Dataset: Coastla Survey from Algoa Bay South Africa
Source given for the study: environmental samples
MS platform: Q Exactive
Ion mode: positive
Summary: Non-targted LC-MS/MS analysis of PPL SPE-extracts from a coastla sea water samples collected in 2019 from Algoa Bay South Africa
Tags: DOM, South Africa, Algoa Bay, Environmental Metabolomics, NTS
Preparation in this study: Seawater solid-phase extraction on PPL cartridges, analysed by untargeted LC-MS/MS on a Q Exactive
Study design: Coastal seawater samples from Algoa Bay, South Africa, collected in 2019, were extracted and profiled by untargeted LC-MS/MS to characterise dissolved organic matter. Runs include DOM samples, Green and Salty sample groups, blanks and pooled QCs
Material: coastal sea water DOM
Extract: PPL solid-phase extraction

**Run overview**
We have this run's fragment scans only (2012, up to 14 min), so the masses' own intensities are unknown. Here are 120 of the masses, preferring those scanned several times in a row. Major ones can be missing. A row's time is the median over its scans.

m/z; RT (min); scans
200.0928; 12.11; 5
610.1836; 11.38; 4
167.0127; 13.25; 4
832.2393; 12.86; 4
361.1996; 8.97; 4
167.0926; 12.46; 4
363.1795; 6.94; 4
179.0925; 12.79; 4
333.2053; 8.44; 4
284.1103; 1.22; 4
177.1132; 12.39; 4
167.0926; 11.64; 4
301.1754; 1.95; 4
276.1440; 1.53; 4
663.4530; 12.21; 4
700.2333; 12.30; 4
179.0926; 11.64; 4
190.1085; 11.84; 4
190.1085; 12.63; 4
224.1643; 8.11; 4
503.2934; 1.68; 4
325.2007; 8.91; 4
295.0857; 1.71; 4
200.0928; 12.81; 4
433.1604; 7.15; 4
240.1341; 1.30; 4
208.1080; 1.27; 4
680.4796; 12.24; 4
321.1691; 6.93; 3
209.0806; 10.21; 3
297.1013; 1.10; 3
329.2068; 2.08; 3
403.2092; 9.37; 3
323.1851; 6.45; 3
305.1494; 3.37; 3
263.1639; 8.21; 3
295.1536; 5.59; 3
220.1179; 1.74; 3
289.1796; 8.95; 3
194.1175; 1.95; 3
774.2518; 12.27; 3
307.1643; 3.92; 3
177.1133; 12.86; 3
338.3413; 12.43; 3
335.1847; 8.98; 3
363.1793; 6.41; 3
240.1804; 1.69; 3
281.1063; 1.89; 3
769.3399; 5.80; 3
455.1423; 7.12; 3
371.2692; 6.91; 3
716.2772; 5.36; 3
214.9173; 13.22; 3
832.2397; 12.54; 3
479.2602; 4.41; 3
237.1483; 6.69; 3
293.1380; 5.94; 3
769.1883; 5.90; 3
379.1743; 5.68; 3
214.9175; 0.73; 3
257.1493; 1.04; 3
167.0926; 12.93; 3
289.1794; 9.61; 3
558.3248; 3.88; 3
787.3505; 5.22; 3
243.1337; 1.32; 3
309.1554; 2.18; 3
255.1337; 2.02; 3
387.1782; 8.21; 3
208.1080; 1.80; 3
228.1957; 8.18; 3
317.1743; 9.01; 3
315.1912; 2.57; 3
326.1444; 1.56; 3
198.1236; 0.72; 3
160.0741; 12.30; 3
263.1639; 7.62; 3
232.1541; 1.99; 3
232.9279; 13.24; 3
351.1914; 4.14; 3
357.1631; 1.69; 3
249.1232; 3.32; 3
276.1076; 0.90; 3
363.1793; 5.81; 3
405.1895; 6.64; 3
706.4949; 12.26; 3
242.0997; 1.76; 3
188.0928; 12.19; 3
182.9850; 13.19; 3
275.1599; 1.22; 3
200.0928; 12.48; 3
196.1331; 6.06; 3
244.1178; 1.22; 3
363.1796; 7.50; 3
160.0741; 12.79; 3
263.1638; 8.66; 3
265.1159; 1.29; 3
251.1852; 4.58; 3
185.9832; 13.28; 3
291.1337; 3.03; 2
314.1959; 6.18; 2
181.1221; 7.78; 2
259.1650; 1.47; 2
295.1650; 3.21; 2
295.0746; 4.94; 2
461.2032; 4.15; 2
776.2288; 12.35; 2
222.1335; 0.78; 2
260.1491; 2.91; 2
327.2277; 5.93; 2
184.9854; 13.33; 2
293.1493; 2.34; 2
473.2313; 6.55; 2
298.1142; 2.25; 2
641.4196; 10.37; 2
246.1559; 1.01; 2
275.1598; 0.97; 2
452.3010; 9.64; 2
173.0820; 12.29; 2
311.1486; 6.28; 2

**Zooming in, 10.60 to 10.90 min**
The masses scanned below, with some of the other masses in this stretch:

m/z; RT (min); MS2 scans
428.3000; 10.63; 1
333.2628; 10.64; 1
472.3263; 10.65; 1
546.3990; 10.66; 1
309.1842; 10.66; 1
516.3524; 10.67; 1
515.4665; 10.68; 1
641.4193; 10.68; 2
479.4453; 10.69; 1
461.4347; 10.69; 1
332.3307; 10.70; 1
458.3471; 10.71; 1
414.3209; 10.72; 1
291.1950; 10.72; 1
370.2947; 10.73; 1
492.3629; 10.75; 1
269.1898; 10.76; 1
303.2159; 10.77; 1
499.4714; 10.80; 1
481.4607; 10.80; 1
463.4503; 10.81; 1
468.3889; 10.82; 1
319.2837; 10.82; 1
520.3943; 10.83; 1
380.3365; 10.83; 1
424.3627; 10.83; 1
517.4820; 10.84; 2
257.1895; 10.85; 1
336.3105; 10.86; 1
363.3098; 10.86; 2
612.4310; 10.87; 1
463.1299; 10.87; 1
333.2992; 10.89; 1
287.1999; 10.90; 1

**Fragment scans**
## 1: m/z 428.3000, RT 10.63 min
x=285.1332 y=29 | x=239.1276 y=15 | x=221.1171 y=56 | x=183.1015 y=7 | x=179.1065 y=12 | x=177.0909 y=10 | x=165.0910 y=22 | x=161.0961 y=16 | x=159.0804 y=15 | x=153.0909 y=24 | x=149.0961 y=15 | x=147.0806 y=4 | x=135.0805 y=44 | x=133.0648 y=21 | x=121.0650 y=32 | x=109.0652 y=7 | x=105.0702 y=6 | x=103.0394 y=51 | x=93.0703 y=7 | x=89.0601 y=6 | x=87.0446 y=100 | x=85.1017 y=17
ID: Tentatively 2-[2-[2-[2-(4-nonylphenoxy)ethoxy]ethoxy]ethoxy]acetic acid, CCCCCCCCCc1ccc(OCCOCCOCCOCC(=O)O)cc1 or a related isomer (C23H38O6, [M+NH4]+). Confidence 0.51.
Annotated peaks:
  m/z 285.1332 C14H21O6+ (C9H21N lost)
  m/z 239.1276 C13H19O4+ (C10H23NO2 lost)
  m/z 221.1171 C13H17O3+
  m/z 183.1015 C10H15O3+
  m/z 179.1065 C11H15O2+
  m/z 177.0909 C11H13O2+
  m/z 165.0910 C10H13O2+
  m/z 161.0961 C11H13O+
  m/z 159.0804 C11H11O+
  m/z 153.0909 C9H13O2+
  m/z 149.0961 C10H13O+
  m/z 147.0806 C10H11O+
  m/z 135.0805 C9H11O+
  m/z 133.0648 C9H9O+
  m/z 121.0650 C8H9O+
  m/z 109.0652 C7H9O+
  m/z 105.0702 C8H9+
  m/z 103.0394 C4H7O3+
  m/z 93.0703 C7H9+
  m/z 87.0446 C4H7O2+
  m/z 85.1017 C6H13+
Possible structures for C23H38O6 [M+NH4]+ (probability):
  2-[2-[2-[2-(4-nonylphenoxy)ethoxy]ethoxy]ethoxy]acetic acid, CCCCCCCCCc1ccc(OCCOCCOCCOCC(=O)O)cc1: 11%
  CCC(C)CCC(CC)c1ccc(OCCOCCOCCOCC(=O)O)cc1: 8%
  none of these: 81%

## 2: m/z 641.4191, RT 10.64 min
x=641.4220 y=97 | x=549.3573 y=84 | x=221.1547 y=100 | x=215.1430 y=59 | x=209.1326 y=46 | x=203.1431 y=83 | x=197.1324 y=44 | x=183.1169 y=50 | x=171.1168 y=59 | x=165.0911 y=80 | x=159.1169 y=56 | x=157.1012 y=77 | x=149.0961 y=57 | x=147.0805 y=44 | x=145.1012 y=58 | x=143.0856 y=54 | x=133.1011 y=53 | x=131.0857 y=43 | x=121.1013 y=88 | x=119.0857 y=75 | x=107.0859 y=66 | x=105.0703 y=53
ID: Ion formula C42H57O5+; adduct and structure open. Confidence 0.95. Likely class: Prenol lipids.
Annotated peaks:
  m/z 641.4220 C42H57O5+ precursor
  m/z 549.3573 C35H49O5+ (C7H8 lost)
  m/z 221.1547 C14H21O2+
  m/z 215.1430 C15H19O+
  m/z 209.1326 C16H17+
  m/z 203.1431 C14H19O+
  m/z 197.1324 C15H17+
  m/z 183.1169 C14H15+
  m/z 171.1168 C13H15+
  m/z 165.0911 C10H13O2+
  m/z 159.1169 C12H15+
  m/z 157.1012 C12H13+
  m/z 149.0961 C10H13O+
  m/z 147.0805 C10H11O+
  m/z 145.1012 C11H13+
  m/z 143.0856 C11H11+
  m/z 133.1011 C10H13+
  m/z 131.0857 C10H11+
  m/z 121.1013 C9H13+
  m/z 119.0857 C9H11+
  m/z 107.0859 C8H11+
  m/z 105.0703 C8H9+
Possible structures for C42H58O6 [M+H-H2O]+ (probability):
  Fucoxanthin, CC(=O)OC1CC(C)(C)C(=C=CC(C)=CC=CC(C)=CC=CC=C(C)C=CC=C(C)C(=O)CC23OC2(C)CC(O)CC3(C)C)C(C)(O)C1: 23%
  none of these: 77%

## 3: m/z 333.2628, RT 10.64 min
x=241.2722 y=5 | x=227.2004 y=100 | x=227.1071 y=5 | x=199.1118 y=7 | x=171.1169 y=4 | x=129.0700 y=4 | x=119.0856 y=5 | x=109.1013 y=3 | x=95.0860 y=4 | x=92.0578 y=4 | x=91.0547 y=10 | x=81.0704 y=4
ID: Ion C18H37O5+, likely [M+H]+ of C18H36O5; structure open. Confidence 0.98.
Annotated peaks:
  m/z 227.2004 C14H27O2+ (C4H10O3 lost)
  m/z 171.1169 C13H15+
  m/z 129.0700 C10H9+
  m/z 119.0856 C9H11+
  m/z 95.0860 C7H11+
  m/z 91.0547 C7H7+
Possible structures for C18H36O5 [M+H]+ (probability):
  2-[2-(2-hydroxyethoxy)ethoxy]ethyl dodecanoate, CCCCCCCCCCCC(=O)OCCOCCOCCO: 16%
  none of these: 84%

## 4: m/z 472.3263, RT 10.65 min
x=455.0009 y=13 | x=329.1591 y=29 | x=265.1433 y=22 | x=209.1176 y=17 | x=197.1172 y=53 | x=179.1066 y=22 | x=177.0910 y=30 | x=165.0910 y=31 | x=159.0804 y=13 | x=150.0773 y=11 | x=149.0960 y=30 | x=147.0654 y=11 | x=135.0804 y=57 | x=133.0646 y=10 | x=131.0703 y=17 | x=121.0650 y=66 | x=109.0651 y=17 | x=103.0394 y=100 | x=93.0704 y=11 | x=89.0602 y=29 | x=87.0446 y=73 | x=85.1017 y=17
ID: Tentatively CCCCCCCCCc1ccc(OCCOCCOCCOCCOCC(=O)O)cc1 or a related isomer (C25H42O7, [M+NH4]+). Confidence 0.52.
Annotated peaks:
  m/z 329.1591 C16H25O7+ (C9H21N lost)
  m/z 209.1176 C12H17O3+
  m/z 197.1172 C11H17O3+
  m/z 179.1066 C11H15O2+
  m/z 177.0910 C11H13O2+
  m/z 165.0910 C10H13O2+
  m/z 159.0804 C11H11O+
  m/z 150.0773 C5H12NO4+
  m/z 149.0960 C10H13O+
  m/z 147.0654 C6H11O4+
  m/z 135.0804 C9H11O+
  m/z 133.0646 C9H9O+
  m/z 131.0703 C6H11O3+
  m/z 121.0650 C8H9O+
  m/z 109.0651 C7H9O+
  m/z 103.0394 C4H7O3+
  m/z 93.0704 C7H9+
  m/z 87.0446 C4H7O2+
  m/z 85.1017 C6H13+
Possible structures for C25H42O7 [M+NH4]+ (probability):
  CCCCCCCCCc1ccc(OCCOCCOCCOCCOCC(=O)O)cc1: 21%
  CCC(C)CCC(CC)c1ccc(OCCOCCOCCOCCOCC(=O)O)cc1: 9%
  CCCCCCC(C)(C)c1ccc(OCCOCCOCCOCCOCC(=O)O)cc1 (in silico): 5%
  none of these: 65%

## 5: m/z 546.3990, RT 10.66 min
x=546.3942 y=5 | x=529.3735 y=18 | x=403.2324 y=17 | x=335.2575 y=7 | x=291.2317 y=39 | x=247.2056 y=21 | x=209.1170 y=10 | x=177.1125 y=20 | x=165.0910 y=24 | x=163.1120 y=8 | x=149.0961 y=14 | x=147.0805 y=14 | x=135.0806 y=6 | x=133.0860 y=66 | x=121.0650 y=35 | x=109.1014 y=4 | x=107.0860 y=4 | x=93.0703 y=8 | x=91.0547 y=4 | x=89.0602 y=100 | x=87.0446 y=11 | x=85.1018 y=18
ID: Tentatively CCCCCCCCCc1ccc(OCCOCCOCCOCCOCCOCCOCCO)cc1 or a related isomer (C29H52O8, [M+NH4]+). Confidence 0.52. Likely class: Benzene and substituted derivatives.
Annotated peaks:
  m/z 529.3735 C29H53O8+ (NH3 lost)
  m/z 403.2324 C20H35O8+ (C9H21N lost)
  m/z 291.2317 C19H31O2+
  m/z 247.2056 C17H27O+
  m/z 209.1170 C12H17O3+
  m/z 165.0910 C10H13O2+
  m/z 163.1120 C11H15O+
  m/z 149.0961 C10H13O+
  m/z 147.0805 C10H11O+
  m/z 135.0806 C9H11O+
  m/z 121.0650 C8H9O+
  m/z 109.1014 C8H13+
  m/z 93.0703 C7H9+
  m/z 91.0547 C7H7+
  m/z 87.0446 C4H7O2+
  m/z 85.1018 C6H13+
Possible structures for C29H52O8 [M+NH4]+ (probability):
  CCCCCCCCCc1ccc(OCCOCCOCCOCCOCCOCCOCCO)cc1: 22%
  CCCCCCC(C)(C)c1ccc(OCCOCCOCCOCCOCCOCCOCCO)cc1: 18%
  none of these: 60%

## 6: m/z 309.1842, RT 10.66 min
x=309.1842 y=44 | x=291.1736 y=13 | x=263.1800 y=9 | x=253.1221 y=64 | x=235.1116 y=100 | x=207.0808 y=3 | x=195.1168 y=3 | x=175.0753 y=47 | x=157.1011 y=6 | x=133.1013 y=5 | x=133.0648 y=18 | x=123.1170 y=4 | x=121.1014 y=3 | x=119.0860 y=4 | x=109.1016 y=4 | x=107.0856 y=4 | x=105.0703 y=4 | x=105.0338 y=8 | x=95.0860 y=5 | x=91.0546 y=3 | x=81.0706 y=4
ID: Ion C21H25O2+, likely [M+H]+ of C21H24O2; structure open. Confidence 0.86.
Annotated peaks:
  m/z 309.1842 C21H25O2+ precursor
  m/z 263.1800 C20H23+ (CH2O2 lost)
  m/z 253.1221 C17H17O2+ (C4H8 lost)
  m/z 235.1116 C17H15O+ (C4H10O lost)
  m/z 175.0753 C11H11O2+ (C10H14 lost)
  m/z 157.1011 C12H13+ (C9H12O2 lost)
  m/z 133.1013 C10H13+ (C11H12O2 lost)
  m/z 133.0648 C9H9O+ (C12H16O lost)
  m/z 107.0856 C8H11+
  m/z 105.0338 C7H5O+
  m/z 95.0860 C7H11+
  m/z 81.0706 C6H9+

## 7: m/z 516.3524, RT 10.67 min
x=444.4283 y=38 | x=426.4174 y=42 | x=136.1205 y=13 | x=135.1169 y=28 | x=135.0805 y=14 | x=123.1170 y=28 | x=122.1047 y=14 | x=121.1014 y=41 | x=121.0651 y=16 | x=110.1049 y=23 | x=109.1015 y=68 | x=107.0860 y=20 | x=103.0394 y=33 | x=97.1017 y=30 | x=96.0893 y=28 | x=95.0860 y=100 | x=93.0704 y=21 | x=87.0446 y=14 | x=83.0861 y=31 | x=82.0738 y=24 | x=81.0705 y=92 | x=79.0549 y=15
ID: Ranked ion formulas (unconfirmed): C27H50NO8+ 0.52. Under C27H50NO8+: assigned product ions: 135.1169 C10H15+, 135.0805 C9H11O+, 123.1170 C9H15+, 121.1014 C9H13+, 121.0651 C8H9O+, 109.1015 C8H13+, 107.0860 C8H11+, 103.0394 C4H7O3+, 97.1017 C7H13+, 95.0860 C7H11+, 93.0704 C7H9+, 87.0446 C4H7O2+, 83.0861 C6H11+, 81.0705 C6H9+, 79.0549 C6H7+.

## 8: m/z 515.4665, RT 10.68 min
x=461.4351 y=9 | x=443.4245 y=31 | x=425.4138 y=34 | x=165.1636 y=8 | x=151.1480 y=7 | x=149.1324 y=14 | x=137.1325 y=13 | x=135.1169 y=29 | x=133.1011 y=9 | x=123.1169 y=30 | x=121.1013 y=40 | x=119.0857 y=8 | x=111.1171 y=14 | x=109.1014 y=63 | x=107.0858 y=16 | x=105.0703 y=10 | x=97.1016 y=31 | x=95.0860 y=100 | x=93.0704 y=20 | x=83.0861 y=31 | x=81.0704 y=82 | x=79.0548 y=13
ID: Ion C31H63O5+, likely [M+H]+ of C31H62O5; structure open. Confidence 0.98.
Annotated peaks:
  m/z 461.4351 C31H57O2+ (3 H2O lost)
  m/z 443.4245 C31H55O+
  m/z 425.4138 C31H53+
  m/z 165.1636 C12H21+
  m/z 151.1480 C11H19+
  m/z 149.1324 C11H17+
  m/z 137.1325 C10H17+
  m/z 135.1169 C10H15+
  m/z 133.1011 C10H13+
  m/z 123.1169 C9H15+
  m/z 121.1013 C9H13+
  m/z 119.0857 C9H11+
  m/z 111.1171 C8H15+
  m/z 109.1014 C8H13+
  m/z 107.0858 C8H11+
  m/z 105.0703 C8H9+
  m/z 97.1016 C7H13+
  m/z 95.0860 C7H11+
  m/z 93.0704 C7H9+
  m/z 83.0861 C6H11+
  m/z 81.0704 C6H9+
  m/z 79.0548 C6H7+
Possible structures for C31H62O5 [M+H]+ (probability):
  2-[2,2,3,3-tetrakis(2-hydroxyethyl)cyclohenicosyl]ethanol, OCCC1CCCCCCCCCCCCCCCCCCC(CCO)(CCO)C1(CCO)CCO: 15%
  [2,2,3,3-tetrakis(hydroxymethyl)cyclohexacosyl]methanol, OCC1CCCCCCCCCCCCCCCCCCCCCCCC(CO)(CO)C1(CO)CO: 6%
  none of these: 79%

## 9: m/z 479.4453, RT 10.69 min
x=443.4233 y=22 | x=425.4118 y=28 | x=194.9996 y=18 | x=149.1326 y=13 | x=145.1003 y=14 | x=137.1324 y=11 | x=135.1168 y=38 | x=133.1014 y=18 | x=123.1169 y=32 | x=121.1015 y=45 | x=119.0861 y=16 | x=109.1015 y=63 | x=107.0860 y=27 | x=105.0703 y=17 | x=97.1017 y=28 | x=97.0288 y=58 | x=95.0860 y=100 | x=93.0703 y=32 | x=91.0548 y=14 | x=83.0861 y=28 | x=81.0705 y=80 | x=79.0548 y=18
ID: Comes out with scan 8, and the two masses fit one molecule, C31H62O5, as [M+H]+ there and [M+H-2H2O]+ here. That would make the ion C31H59O3+.
Annotated peaks:
  m/z 149.1326 C11H17+
  m/z 137.1324 C10H17+
  m/z 135.1168 C10H15+
  m/z 133.1014 C10H13+
  m/z 123.1169 C9H15+
  m/z 121.1015 C9H13+
  m/z 119.0861 C9H11+
  m/z 109.1015 C8H13+
  m/z 107.0860 C8H11+
  m/z 105.0703 C8H9+
  m/z 97.1017 C7H13+
  m/z 97.0288 C5H5O2+
  m/z 95.0860 C7H11+
  m/z 93.0703 C7H9+
  m/z 91.0548 C7H7+
  m/z 83.0861 C6H11+
  m/z 81.0705 C6H9+
  m/z 79.0548 C6H7+

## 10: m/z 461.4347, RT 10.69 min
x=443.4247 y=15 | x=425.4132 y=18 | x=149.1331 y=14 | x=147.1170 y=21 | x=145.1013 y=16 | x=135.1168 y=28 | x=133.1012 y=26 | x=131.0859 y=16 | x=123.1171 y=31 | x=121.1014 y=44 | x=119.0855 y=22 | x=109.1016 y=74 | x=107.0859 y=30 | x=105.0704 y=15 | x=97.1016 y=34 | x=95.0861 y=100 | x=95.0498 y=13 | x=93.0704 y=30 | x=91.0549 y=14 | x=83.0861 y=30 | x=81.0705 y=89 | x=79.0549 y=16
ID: Ion formula C31H57O2+; adduct and structure open. Confidence 0.99.
Annotated peaks:
  m/z 443.4247 C31H55O+ (H2O lost)
  m/z 149.1331 C11H17+
  m/z 147.1170 C11H15+
  m/z 145.1013 C11H13+
  m/z 135.1168 C10H15+
  m/z 133.1012 C10H13+
  m/z 131.0859 C10H11+
  m/z 123.1171 C9H15+
  m/z 121.1014 C9H13+
  m/z 119.0855 C9H11+
  m/z 109.1016 C8H13+
  m/z 107.0859 C8H11+
  m/z 105.0704 C8H9+
  m/z 97.1016 C7H13+
  m/z 95.0861 C7H11+
  m/z 95.0498 C6H7O+
  m/z 93.0704 C7H9+
  m/z 91.0549 C7H7+
  m/z 83.0861 C6H11+
  m/z 81.0705 C6H9+
  m/z 79.0549 C6H7+

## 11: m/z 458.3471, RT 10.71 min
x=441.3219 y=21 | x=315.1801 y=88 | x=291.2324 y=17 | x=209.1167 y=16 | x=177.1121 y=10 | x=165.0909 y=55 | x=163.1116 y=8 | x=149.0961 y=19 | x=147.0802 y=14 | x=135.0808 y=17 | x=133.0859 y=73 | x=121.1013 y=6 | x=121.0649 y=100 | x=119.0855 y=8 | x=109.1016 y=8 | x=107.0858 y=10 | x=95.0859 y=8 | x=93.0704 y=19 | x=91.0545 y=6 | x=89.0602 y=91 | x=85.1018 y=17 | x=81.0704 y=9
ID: Ion C25H48NO6+, likely [M+NH4]+ of C25H44O6; structure open. Confidence 0.98. Likely class: Benzene and substituted derivatives.
Annotated peaks:
  m/z 441.3219 C25H45O6+ (NH3 lost)
  m/z 315.1801 C16H27O6+ (C9H21N lost)
  m/z 209.1167 C12H17O3+
  m/z 165.0909 C10H13O2+
  m/z 163.1116 C11H15O+
  m/z 149.0961 C10H13O+
  m/z 147.0802 C10H11O+
  m/z 135.0808 C9H11O+
  m/z 121.1013 C9H13+
  m/z 121.0649 C8H9O+
  m/z 119.0855 C9H11+
  m/z 109.1016 C8H13+
  m/z 107.0858 C8H11+
  m/z 95.0859 C7H11+
  m/z 93.0704 C7H9+
  m/z 91.0545 C7H7+
  m/z 85.1018 C6H13+
  m/z 81.0704 C6H9+
Possible structures for C25H44O6 [M+NH4]+ (probability):
  CCCCCCC(C)(C)c1ccc(OCCOCCOCCOCCOCCO)cc1: 28%
  CCCCCCCCCc1ccc(OCCOCCOCCOCCOCCO)cc1: 14%
  none of these: 58%

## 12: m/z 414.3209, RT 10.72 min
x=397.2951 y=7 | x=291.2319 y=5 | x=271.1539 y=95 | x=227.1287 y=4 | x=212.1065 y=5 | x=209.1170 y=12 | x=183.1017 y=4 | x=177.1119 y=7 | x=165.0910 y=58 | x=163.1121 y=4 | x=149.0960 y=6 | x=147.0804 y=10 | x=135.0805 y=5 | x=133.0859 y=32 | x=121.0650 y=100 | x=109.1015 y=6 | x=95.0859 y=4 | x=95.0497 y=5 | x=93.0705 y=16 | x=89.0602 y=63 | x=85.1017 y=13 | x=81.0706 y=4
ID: Ion C23H44NO5+, likely [M+NH4]+ of C23H40O5; structure open. Confidence 0.99.
Annotated peaks:
  m/z 397.2951 C23H41O5+ (NH3 lost)
  m/z 271.1539 C14H23O5+ (C9H21N lost)
  m/z 209.1170 C12H17O3+
  m/z 165.0910 C10H13O2+
  m/z 149.0960 C10H13O+
  m/z 147.0804 C10H11O+
  m/z 135.0805 C9H11O+
  m/z 121.0650 C8H9O+
  m/z 109.1015 C8H13+
  m/z 95.0497 C6H7O+
  m/z 93.0705 C7H9+
  m/z 85.1017 C6H13+

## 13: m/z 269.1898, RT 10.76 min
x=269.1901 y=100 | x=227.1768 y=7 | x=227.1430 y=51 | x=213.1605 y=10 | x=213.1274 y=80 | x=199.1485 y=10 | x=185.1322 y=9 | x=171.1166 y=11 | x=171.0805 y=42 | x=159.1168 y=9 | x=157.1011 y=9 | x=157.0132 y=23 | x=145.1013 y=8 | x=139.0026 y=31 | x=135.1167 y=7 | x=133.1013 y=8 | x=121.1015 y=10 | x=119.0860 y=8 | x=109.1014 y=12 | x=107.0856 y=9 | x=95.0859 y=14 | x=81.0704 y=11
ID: Ion formula C19H25O+; adduct and structure open. Confidence 1.00.
Annotated peaks:
  m/z 269.1901 C19H25O+ precursor
  m/z 227.1430 C16H19O+ (C3H6 lost)
  m/z 213.1274 C15H17O+ (C4H8 lost)
  m/z 199.1485 C15H19+ (C4H6O lost)
  m/z 185.1322 C14H17+ (C5H8O lost)
  m/z 171.1166 C13H15+ (C6H10O lost)
  m/z 171.0805 C12H11O+ (C7H14 lost)
  m/z 159.1168 C12H15+ (C7H10O lost)
  m/z 157.1011 C12H13+ (C7H12O lost)
  m/z 145.1013 C11H13+ (C8H12O lost)
  m/z 135.1167 C10H15+ (C9H10O lost)
  m/z 133.1013 C10H13+ (C9H12O lost)
  m/z 121.1015 C9H13+ (C10H12O lost)
  m/z 119.0860 C9H11+ (C10H14O lost)
  m/z 109.1014 C8H13+ (C11H12O lost)
  m/z 107.0856 C8H11+ (C11H14O lost)
  m/z 95.0859 C7H11+ (C12H14O lost)
  m/z 81.0704 C6H9+ (C13H16O lost)

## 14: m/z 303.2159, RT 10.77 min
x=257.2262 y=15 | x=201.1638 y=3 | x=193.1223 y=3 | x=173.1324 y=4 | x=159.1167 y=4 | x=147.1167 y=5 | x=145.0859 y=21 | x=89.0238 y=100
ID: Ion C16H31O5+, likely [M+H]+ of C16H30O5; structure open. Confidence 0.95.
Annotated peaks:
  m/z 173.1324 C13H17+
  m/z 147.1167 C11H15+
  m/z 145.0859 C7H13O3+ (C9H18O2 lost)
  m/z 89.0238 C3H5O3+

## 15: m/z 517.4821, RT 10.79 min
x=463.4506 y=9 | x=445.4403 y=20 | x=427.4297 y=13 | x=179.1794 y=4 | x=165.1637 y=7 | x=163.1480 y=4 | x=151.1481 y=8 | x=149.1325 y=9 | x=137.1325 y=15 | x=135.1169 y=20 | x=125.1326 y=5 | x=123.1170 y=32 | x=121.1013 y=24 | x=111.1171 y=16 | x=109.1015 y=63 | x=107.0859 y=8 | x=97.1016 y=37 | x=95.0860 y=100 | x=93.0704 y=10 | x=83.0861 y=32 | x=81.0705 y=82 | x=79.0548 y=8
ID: Ion C31H65O5+, likely [M+H]+ of C31H64O5; structure open. Confidence 0.97.
Annotated peaks:
  m/z 463.4506 C31H59O2+ (3 H2O lost)
  m/z 445.4403 C31H57O+
  m/z 427.4297 C31H55+
  m/z 165.1637 C12H21+
  m/z 163.1480 C12H19+
  m/z 151.1481 C11H19+
  m/z 149.1325 C11H17+
  m/z 137.1325 C10H17+
  m/z 135.1169 C10H15+
  m/z 125.1326 C9H17+
  m/z 123.1170 C9H15+
  m/z 121.1013 C9H13+
  m/z 111.1171 C8H15+
  m/z 109.1015 C8H13+
  m/z 107.0859 C8H11+
  m/z 97.1016 C7H13+
  m/z 95.0860 C7H11+
  m/z 93.0704 C7H9+
  m/z 83.0861 C6H11+
  m/z 81.0705 C6H9+
  m/z 79.0548 C6H7+

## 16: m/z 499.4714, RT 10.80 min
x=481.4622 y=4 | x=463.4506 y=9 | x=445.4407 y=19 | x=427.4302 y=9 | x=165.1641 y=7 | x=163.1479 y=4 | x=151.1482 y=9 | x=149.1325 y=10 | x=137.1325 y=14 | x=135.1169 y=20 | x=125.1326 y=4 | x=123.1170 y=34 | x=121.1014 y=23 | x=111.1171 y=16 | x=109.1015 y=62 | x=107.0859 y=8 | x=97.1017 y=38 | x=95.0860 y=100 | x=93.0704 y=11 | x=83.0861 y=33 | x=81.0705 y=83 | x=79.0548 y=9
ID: Comes out with scan 15, and the two masses fit one molecule, C31H64O5, as [M+H]+ there and [M+H-H2O]+ here. The ion is then C31H63O4+.
Annotated peaks:
  m/z 481.4622 C31H61O3+ (H2O lost)
  m/z 463.4506 C31H59O2+ (2 H2O lost)
  m/z 445.4407 C31H57O+ (3 H2O lost)
  m/z 427.4302 C31H55+
  m/z 165.1641 C12H21+
  m/z 163.1479 C12H19+
  m/z 151.1482 C11H19+
  m/z 149.1325 C11H17+
  m/z 137.1325 C10H17+
  m/z 135.1169 C10H15+
  m/z 125.1326 C9H17+
  m/z 123.1170 C9H15+
  m/z 121.1014 C9H13+
  m/z 111.1171 C8H15+
  m/z 109.1015 C8H13+
  m/z 107.0859 C8H11+
  m/z 97.1017 C7H13+
  m/z 95.0860 C7H11+
  m/z 93.0704 C7H9+
  m/z 83.0861 C6H11+
  m/z 81.0705 C6H9+
  m/z 79.0548 C6H7+

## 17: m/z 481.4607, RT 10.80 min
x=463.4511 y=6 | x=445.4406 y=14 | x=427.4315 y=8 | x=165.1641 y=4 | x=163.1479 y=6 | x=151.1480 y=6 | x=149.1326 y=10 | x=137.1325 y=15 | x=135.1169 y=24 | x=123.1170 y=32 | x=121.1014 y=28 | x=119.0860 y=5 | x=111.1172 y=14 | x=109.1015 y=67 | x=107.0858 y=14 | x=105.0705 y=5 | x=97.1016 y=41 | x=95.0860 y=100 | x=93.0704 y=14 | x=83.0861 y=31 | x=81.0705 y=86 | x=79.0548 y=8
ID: Elutes with scan 15, and together they fit one molecule, C31H64O5, as [M+H]+ there and [M+H-2H2O]+ here. That would make the ion C31H61O3+.
Annotated peaks:
  m/z 463.4511 C31H59O2+ (H2O lost)
  m/z 445.4406 C31H57O+ (2 H2O lost)
  m/z 427.4315 C31H55+ (3 H2O lost)
  m/z 165.1641 C12H21+
  m/z 163.1479 C12H19+
  m/z 151.1480 C11H19+
  m/z 149.1326 C11H17+
  m/z 137.1325 C10H17+
  m/z 135.1169 C10H15+
  m/z 123.1170 C9H15+
  m/z 121.1014 C9H13+
  m/z 119.0860 C9H11+
  m/z 111.1172 C8H15+
  m/z 109.1015 C8H13+
  m/z 107.0858 C8H11+
  m/z 105.0705 C8H9+
  m/z 97.1016 C7H13+
  m/z 95.0860 C7H11+
  m/z 93.0704 C7H9+
  m/z 83.0861 C6H11+
  m/z 81.0705 C6H9+
  m/z 79.0548 C6H7+
Possible structures (probability):
  19,27-dimethyl-28-oxononacosanoic acid, CC(=O)C(C)CCCCCCCC(C)CCCCCCCCCCCCCCCCCC(=O)O as [M+H]+: 6%
  cyclohentriacontane-1,1,2,2-tetrol, OC1(O)CCCCCCCCCCCCCCCCCCCCCCCCCCCCCC1(O)O as [M+H-H2O]+: 4%
  none of these: 90%

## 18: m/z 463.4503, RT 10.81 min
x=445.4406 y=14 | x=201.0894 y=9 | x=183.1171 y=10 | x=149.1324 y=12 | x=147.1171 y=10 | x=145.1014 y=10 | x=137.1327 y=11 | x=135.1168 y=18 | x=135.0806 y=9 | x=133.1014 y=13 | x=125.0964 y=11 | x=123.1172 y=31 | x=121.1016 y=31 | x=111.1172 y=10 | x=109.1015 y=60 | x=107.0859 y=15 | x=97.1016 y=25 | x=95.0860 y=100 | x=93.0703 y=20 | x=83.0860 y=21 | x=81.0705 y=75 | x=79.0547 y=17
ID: Ion formula C31H59O2+; adduct and structure open. Confidence 0.95.
Annotated peaks:
  m/z 445.4406 C31H57O+ (H2O lost)
  m/z 149.1324 C11H17+
  m/z 147.1171 C11H15+
  m/z 145.1014 C11H13+
  m/z 137.1327 C10H17+
  m/z 135.1168 C10H15+
  m/z 135.0806 C9H11O+
  m/z 133.1014 C10H13+
  m/z 125.0964 C8H13O+
  m/z 123.1172 C9H15+
  m/z 121.1016 C9H13+
  m/z 111.1172 C8H15+
  m/z 109.1015 C8H13+
  m/z 107.0859 C8H11+
  m/z 97.1016 C7H13+
  m/z 95.0860 C7H11+
  m/z 93.0703 C7H9+
  m/z 83.0860 C6H11+
  m/z 81.0705 C6H9+
  m/z 79.0547 C6H7+

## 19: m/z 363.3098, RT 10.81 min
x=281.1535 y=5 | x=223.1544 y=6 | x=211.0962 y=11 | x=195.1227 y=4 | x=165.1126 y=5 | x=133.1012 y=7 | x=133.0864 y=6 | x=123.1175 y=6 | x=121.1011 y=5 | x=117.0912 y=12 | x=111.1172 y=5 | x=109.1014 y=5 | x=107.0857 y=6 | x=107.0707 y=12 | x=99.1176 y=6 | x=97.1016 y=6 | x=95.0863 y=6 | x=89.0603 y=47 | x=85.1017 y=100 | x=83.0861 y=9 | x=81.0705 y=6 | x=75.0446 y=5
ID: Ion C20H43O5+, likely [M+H]+ of C20H42O5; structure open. Confidence 0.95. Likely class: Organooxygen compounds.
Annotated peaks:
  m/z 223.1544 C10H23O5+ (C10H20 lost)
  m/z 195.1227 C8H19O5+ (C12H24 lost)
  m/z 165.1126 C7H17O4+ (C13H26O lost)
  m/z 133.1012 C10H13+
  m/z 123.1175 C9H15+
  m/z 121.1011 C9H13+
  m/z 117.0912 C6H13O2+
  m/z 111.1172 C8H15+
  m/z 109.1014 C8H13+
  m/z 107.0857 C8H11+
  m/z 107.0707 C4H11O3+
  m/z 99.1176 C7H15+
  m/z 97.1016 C7H13+
  m/z 95.0863 C7H11+
  m/z 85.1017 C6H13+
  m/z 83.0861 C6H11+
  m/z 81.0705 C6H9+
  m/z 75.0446 C3H7O2+
Possible structures for C20H42O5 [M+H]+ (probability):
  CCCCCCCCCCOCC(C)OCC(C)OCCOCCO (in silico): 19%
  none of these: 81%

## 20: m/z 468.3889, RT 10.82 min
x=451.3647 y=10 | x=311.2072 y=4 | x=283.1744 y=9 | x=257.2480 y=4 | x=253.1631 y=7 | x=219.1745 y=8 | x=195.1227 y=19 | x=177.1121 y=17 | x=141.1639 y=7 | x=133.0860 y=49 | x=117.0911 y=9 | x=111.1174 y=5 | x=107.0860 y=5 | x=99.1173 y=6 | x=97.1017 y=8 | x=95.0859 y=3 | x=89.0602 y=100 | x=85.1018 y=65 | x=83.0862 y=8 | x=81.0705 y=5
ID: Ion C24H54NO7+, likely [M+NH4]+ of C24H50O7; structure open. Confidence 0.97. Likely class: Organooxygen compounds.
Annotated peaks:
  m/z 451.3647 C24H51O7+ (NH3 lost)
  m/z 219.1745 C15H23O+
  m/z 195.1227 C8H19O5+
  m/z 141.1639 C10H21+
  m/z 117.0911 C6H13O2+
  m/z 111.1174 C8H15+
  m/z 107.0860 C8H11+
  m/z 99.1173 C7H15+
  m/z 97.1017 C7H13+
  m/z 85.1018 C6H13+
  m/z 83.0862 C6H11+
  m/z 81.0705 C6H9+
Possible structures for C24H50O7 [M+NH4]+ (probability):
  CCCCCCCCCCOCC(C)OCC(C)OCCOCCOCCOCCO (in silico): 15%
  none of these: 85%

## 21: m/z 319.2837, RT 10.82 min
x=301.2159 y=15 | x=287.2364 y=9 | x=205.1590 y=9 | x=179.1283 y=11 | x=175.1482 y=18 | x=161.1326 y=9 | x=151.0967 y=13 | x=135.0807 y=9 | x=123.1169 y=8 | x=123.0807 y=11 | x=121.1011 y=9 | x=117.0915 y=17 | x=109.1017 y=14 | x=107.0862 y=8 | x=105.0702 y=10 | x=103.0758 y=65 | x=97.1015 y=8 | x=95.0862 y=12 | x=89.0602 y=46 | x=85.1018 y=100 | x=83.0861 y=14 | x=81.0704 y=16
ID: Tentatively Triethylene Glycol Monododecyl Ether, CCCCCCCCCCCCOCCOCCOCCO or a related isomer (C18H38O4, [M+H]+). Confidence 0.52.
Annotated peaks:
  m/z 179.1283 C8H19O4+ (C10H20 lost)
  m/z 175.1482 C13H19+
  m/z 161.1326 C12H17+
  m/z 151.0967 C6H15O4+ (C12H24 lost)
  m/z 123.1169 C9H15+
  m/z 123.0807 C8H11O+
  m/z 121.1011 C9H13+
  m/z 117.0915 C6H13O2+
  m/z 109.1017 C8H13+
  m/z 107.0862 C8H11+
  m/z 105.0702 C8H9+
  m/z 103.0758 C5H11O2+
  m/z 97.1015 C7H13+
  m/z 95.0862 C7H11+
  m/z 85.1018 C6H13+
  m/z 83.0861 C6H11+
  m/z 81.0704 C6H9+

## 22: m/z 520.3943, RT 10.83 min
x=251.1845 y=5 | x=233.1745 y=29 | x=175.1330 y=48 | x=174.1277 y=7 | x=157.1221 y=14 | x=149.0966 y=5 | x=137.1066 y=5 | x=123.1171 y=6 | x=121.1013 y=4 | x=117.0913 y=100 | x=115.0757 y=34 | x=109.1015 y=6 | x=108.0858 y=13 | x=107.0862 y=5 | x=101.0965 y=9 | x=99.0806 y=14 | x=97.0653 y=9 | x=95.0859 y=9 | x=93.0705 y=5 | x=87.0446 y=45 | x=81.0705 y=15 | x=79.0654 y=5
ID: Low-mass fragments fit 174.1277 C12H16N+, 149.0966 C10H13O+, 123.1171 C9H15+, 117.0913 C6H13O2+, 115.0757 C6H11O2+, 109.1015 C8H13+, 107.0862 C8H11+, 101.0965 C6H13O+, 99.0806 C6H11O+, 97.0653 C6H9O+, 95.0859 C7H11+, 87.0446 C4H7O2+, 81.0705 C6H9+. Ranked ion formulas (unconfirmed): C26H54N3O7+ 0.12.

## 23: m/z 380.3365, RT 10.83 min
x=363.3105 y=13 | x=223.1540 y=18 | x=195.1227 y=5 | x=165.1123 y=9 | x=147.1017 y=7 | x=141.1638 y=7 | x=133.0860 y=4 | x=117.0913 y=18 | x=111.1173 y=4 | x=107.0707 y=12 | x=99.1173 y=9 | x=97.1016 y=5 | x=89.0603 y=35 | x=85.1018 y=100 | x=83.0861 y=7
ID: Elutes with scan 19, and together they fit one molecule, C20H42O5, as [M+H]+ there and [M+NH4]+ here. So this ion is probably C20H46NO5+.
Annotated peaks:
  m/z 363.3105 C20H43O5+ (NH3 lost)
  m/z 223.1540 C10H23O5+ (C10H23N lost)
  m/z 195.1227 C8H19O5+ (C12H27N lost)
  m/z 165.1123 C7H17O4+
  m/z 147.1017 C7H15O3+
  m/z 141.1638 C10H21+
  m/z 117.0913 C6H13O2+
  m/z 111.1173 C8H15+
  m/z 107.0707 C4H11O3+
  m/z 99.1173 C7H15+
  m/z 97.1016 C7H13+
  m/z 85.1018 C6H13+
  m/z 83.0861 C6H11+

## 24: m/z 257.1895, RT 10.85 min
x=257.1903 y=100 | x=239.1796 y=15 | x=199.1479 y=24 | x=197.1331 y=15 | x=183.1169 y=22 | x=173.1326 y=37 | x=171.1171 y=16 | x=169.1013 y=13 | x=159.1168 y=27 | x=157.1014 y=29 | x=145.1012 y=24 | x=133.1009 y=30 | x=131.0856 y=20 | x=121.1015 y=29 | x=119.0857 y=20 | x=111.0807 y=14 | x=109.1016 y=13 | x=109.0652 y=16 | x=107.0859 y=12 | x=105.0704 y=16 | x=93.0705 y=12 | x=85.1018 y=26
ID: Ion formula C18H25O+; adduct and structure open. Confidence 1.00. Likely class: Prenol lipids.
Annotated peaks:
  m/z 257.1903 C18H25O+ precursor
  m/z 239.1796 C18H23+ (H2O lost)
  m/z 199.1479 C15H19+ (C3H6O lost)
  m/z 197.1331 C15H17+ (C3H8O lost)
  m/z 183.1169 C14H15+ (C4H10O lost)
  m/z 173.1326 C13H17+ (C5H8O lost)
  m/z 171.1171 C13H15+ (C5H10O lost)
  m/z 169.1013 C13H13+ (C5H12O lost)
  m/z 159.1168 C12H15+ (C6H10O lost)
  m/z 157.1014 C12H13+ (C6H12O lost)
  m/z 145.1012 C11H13+ (C7H12O lost)
  m/z 133.1009 C10H13+ (C8H12O lost)
  m/z 131.0856 C10H11+ (C8H14O lost)
  m/z 121.1015 C9H13+ (C9H12O lost)
  m/z 119.0857 C9H11+ (C9H14O lost)
  m/z 111.0807 C7H11O+ (C11H14 lost)
  m/z 109.1016 C8H13+ (C10H12O lost)
  m/z 109.0652 C7H9O+ (C11H16 lost)
  m/z 107.0859 C8H11+ (C10H14O lost)
  m/z 105.0704 C8H9+ (C10H16O lost)
  m/z 93.0705 C7H9+ (C11H16O lost)
  m/z 85.1018 C6H13+ (C12H12O lost)

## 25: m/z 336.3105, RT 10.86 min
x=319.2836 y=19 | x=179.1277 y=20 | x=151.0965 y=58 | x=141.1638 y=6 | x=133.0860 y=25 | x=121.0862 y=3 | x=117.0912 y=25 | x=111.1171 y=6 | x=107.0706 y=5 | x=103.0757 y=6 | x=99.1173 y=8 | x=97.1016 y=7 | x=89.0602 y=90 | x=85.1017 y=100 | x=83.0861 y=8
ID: Appears at about the same time as scan 21, and the two masses fit one molecule, C18H38O4, as [M+H]+ there and [M+NH4]+ here. Likely Triethylene Glycol Monododecyl Ether, CCCCCCCCCCCCOCCOCCOCCO or a close isomer (C18H38O4, [M+NH4]+). Confidence 0.70. Likely class: Organooxygen compounds.
Annotated peaks:
  m/z 179.1277 C8H19O4+ (C10H23N lost)
  m/z 151.0965 C6H15O4+ (C12H27N lost)
  m/z 141.1638 C10H21+
  m/z 117.0912 C6H13O2+
  m/z 111.1171 C8H15+
  m/z 107.0706 C4H11O3+
  m/z 103.0757 C5H11O2+
  m/z 99.1173 C7H15+
  m/z 97.1016 C7H13+
  m/z 85.1017 C6H13+
  m/z 83.0861 C6H11+

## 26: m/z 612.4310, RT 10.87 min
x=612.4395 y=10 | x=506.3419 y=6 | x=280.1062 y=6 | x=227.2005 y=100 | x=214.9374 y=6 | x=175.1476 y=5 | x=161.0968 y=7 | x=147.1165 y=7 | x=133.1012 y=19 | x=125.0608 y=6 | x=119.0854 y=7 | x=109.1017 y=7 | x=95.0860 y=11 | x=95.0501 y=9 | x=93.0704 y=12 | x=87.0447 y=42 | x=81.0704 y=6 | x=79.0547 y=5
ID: Ion formula probably C30H62NO11+. The call may need more than this one scan. Confidence 0.54.
Annotated peaks:
  m/z 612.4395 C30H62NO11+ precursor
  m/z 227.2005 C14H27O2+
  m/z 175.1476 C13H19+
  m/z 161.0968 C11H13O+
  m/z 147.1165 C11H15+
  m/z 133.1012 C10H13+
  m/z 125.0608 C7H9O2+
  m/z 119.0854 C9H11+
  m/z 109.1017 C8H13+
  m/z 95.0860 C7H11+
  m/z 95.0501 C6H7O+
  m/z 93.0704 C7H9+
  m/z 87.0447 C4H7O2+
  m/z 81.0704 C6H9+
  m/z 79.0547 C6H7+
Possible structures for C30H58O11 [M+NH4]+ (probability):
  CCCCCC(=O)OCCOCCOCCOCCOCCOCCOCCOCCOC(=O)C(CC)CCCC: 10%
  CCCCCCCC(=O)OCCOCCOCCOCCOCCOCCOCCOCCOC(=O)CCCCC: 9%
  none of these: 81%

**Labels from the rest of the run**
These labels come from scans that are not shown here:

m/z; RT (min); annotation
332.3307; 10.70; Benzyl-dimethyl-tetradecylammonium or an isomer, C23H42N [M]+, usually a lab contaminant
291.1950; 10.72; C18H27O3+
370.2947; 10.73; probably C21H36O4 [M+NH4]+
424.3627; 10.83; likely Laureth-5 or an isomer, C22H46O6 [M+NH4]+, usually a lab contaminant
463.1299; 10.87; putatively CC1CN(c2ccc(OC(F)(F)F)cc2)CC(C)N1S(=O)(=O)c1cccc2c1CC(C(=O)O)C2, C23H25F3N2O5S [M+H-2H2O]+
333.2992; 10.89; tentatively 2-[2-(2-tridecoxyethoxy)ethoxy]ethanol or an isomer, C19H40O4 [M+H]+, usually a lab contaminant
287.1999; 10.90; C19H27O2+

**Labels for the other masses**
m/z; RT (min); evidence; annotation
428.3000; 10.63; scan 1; tentatively 2-[2-[2-[2-(4-nonylphenoxy)ethoxy]ethoxy]ethoxy]acetic acid or an isomer, C23H38O6 [M+NH4]+, usually a lab contaminant
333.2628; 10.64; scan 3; probably C18H36O5 [M+H]+
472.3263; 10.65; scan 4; tentatively CCCCCCCCCc1ccc(OCCOCCOCCOCCOCC(=O)O)cc1 or an isomer, C25H42O7 [M+NH4]+, usually a lab contaminant
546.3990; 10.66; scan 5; tentatively CCCCCCCCCc1ccc(OCCOCCOCCOCCOCCOCCOCCO)cc1 or an isomer, C29H52O8 [M+NH4]+, usually a lab contaminant
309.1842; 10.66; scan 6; probably C21H24O2 [M+H]+
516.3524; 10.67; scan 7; unknown
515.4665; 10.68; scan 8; probably C31H62O5 [M+H]+
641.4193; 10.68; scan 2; C42H57O5+
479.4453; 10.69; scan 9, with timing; probably [M+H-2H2O]+ of the molecule that gives 515.4665 (C31H62O5)
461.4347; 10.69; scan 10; C31H57O2+
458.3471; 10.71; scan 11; probably C25H44O6 [M+NH4]+
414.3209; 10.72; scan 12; probably C23H40O5 [M+NH4]+
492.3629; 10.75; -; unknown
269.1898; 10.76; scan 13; C19H25O+
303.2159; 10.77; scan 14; probably C16H30O5 [M+H]+
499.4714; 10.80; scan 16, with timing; probably [M+H-H2O]+ of the molecule that gives 517.4820 (C31H64O5)
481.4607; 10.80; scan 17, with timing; probably [M+H-2H2O]+ of the molecule that gives 517.4820 (C31H64O5)
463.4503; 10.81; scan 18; C31H59O2+
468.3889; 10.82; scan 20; probably C24H50O7 [M+NH4]+
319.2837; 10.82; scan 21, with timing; probably [M+H]+ of the molecule that gives 336.3105 (likely Triethylene Glycol Monododecyl Ether or an isomer), usually a lab contaminant
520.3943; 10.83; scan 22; unknown
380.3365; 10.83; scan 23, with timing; probably [M+NH4]+ of the molecule that gives 363.3098 (C20H42O5)
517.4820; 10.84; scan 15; probably C31H64O5 [M+H]+
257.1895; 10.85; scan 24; C18H25O+
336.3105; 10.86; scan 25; likely Triethylene Glycol Monododecyl Ether or an isomer, C18H38O4 [M+NH4]+, usually a lab contaminant
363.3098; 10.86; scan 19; probably C20H42O5 [M+H]+
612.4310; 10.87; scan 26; tentatively C30H62NO11+

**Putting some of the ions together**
- At 10.68 min, 2 masses probably come from one molecule, C31H62O5: 515.4665 [M+H]+ and 479.4453 [M+H-2H2O]+.
- At 10.84 min, 3 masses probably come from one molecule, C31H64O5: 517.4820 [M+H]+, 499.4714 [M+H-H2O]+ and 481.4607 [M+H-2H2O]+.
- At 10.86 min, 2 masses probably come from one molecule, likely Triethylene Glycol Monododecyl Ether or an isomer (C18H38O4), usually a lab contaminant: 336.3105 [M+NH4]+ and 319.2837 [M+H]+.
- At 10.86 min, 2 masses probably come from one molecule, C20H42O5: 363.3098 [M+H]+ and 380.3365 [M+NH4]+.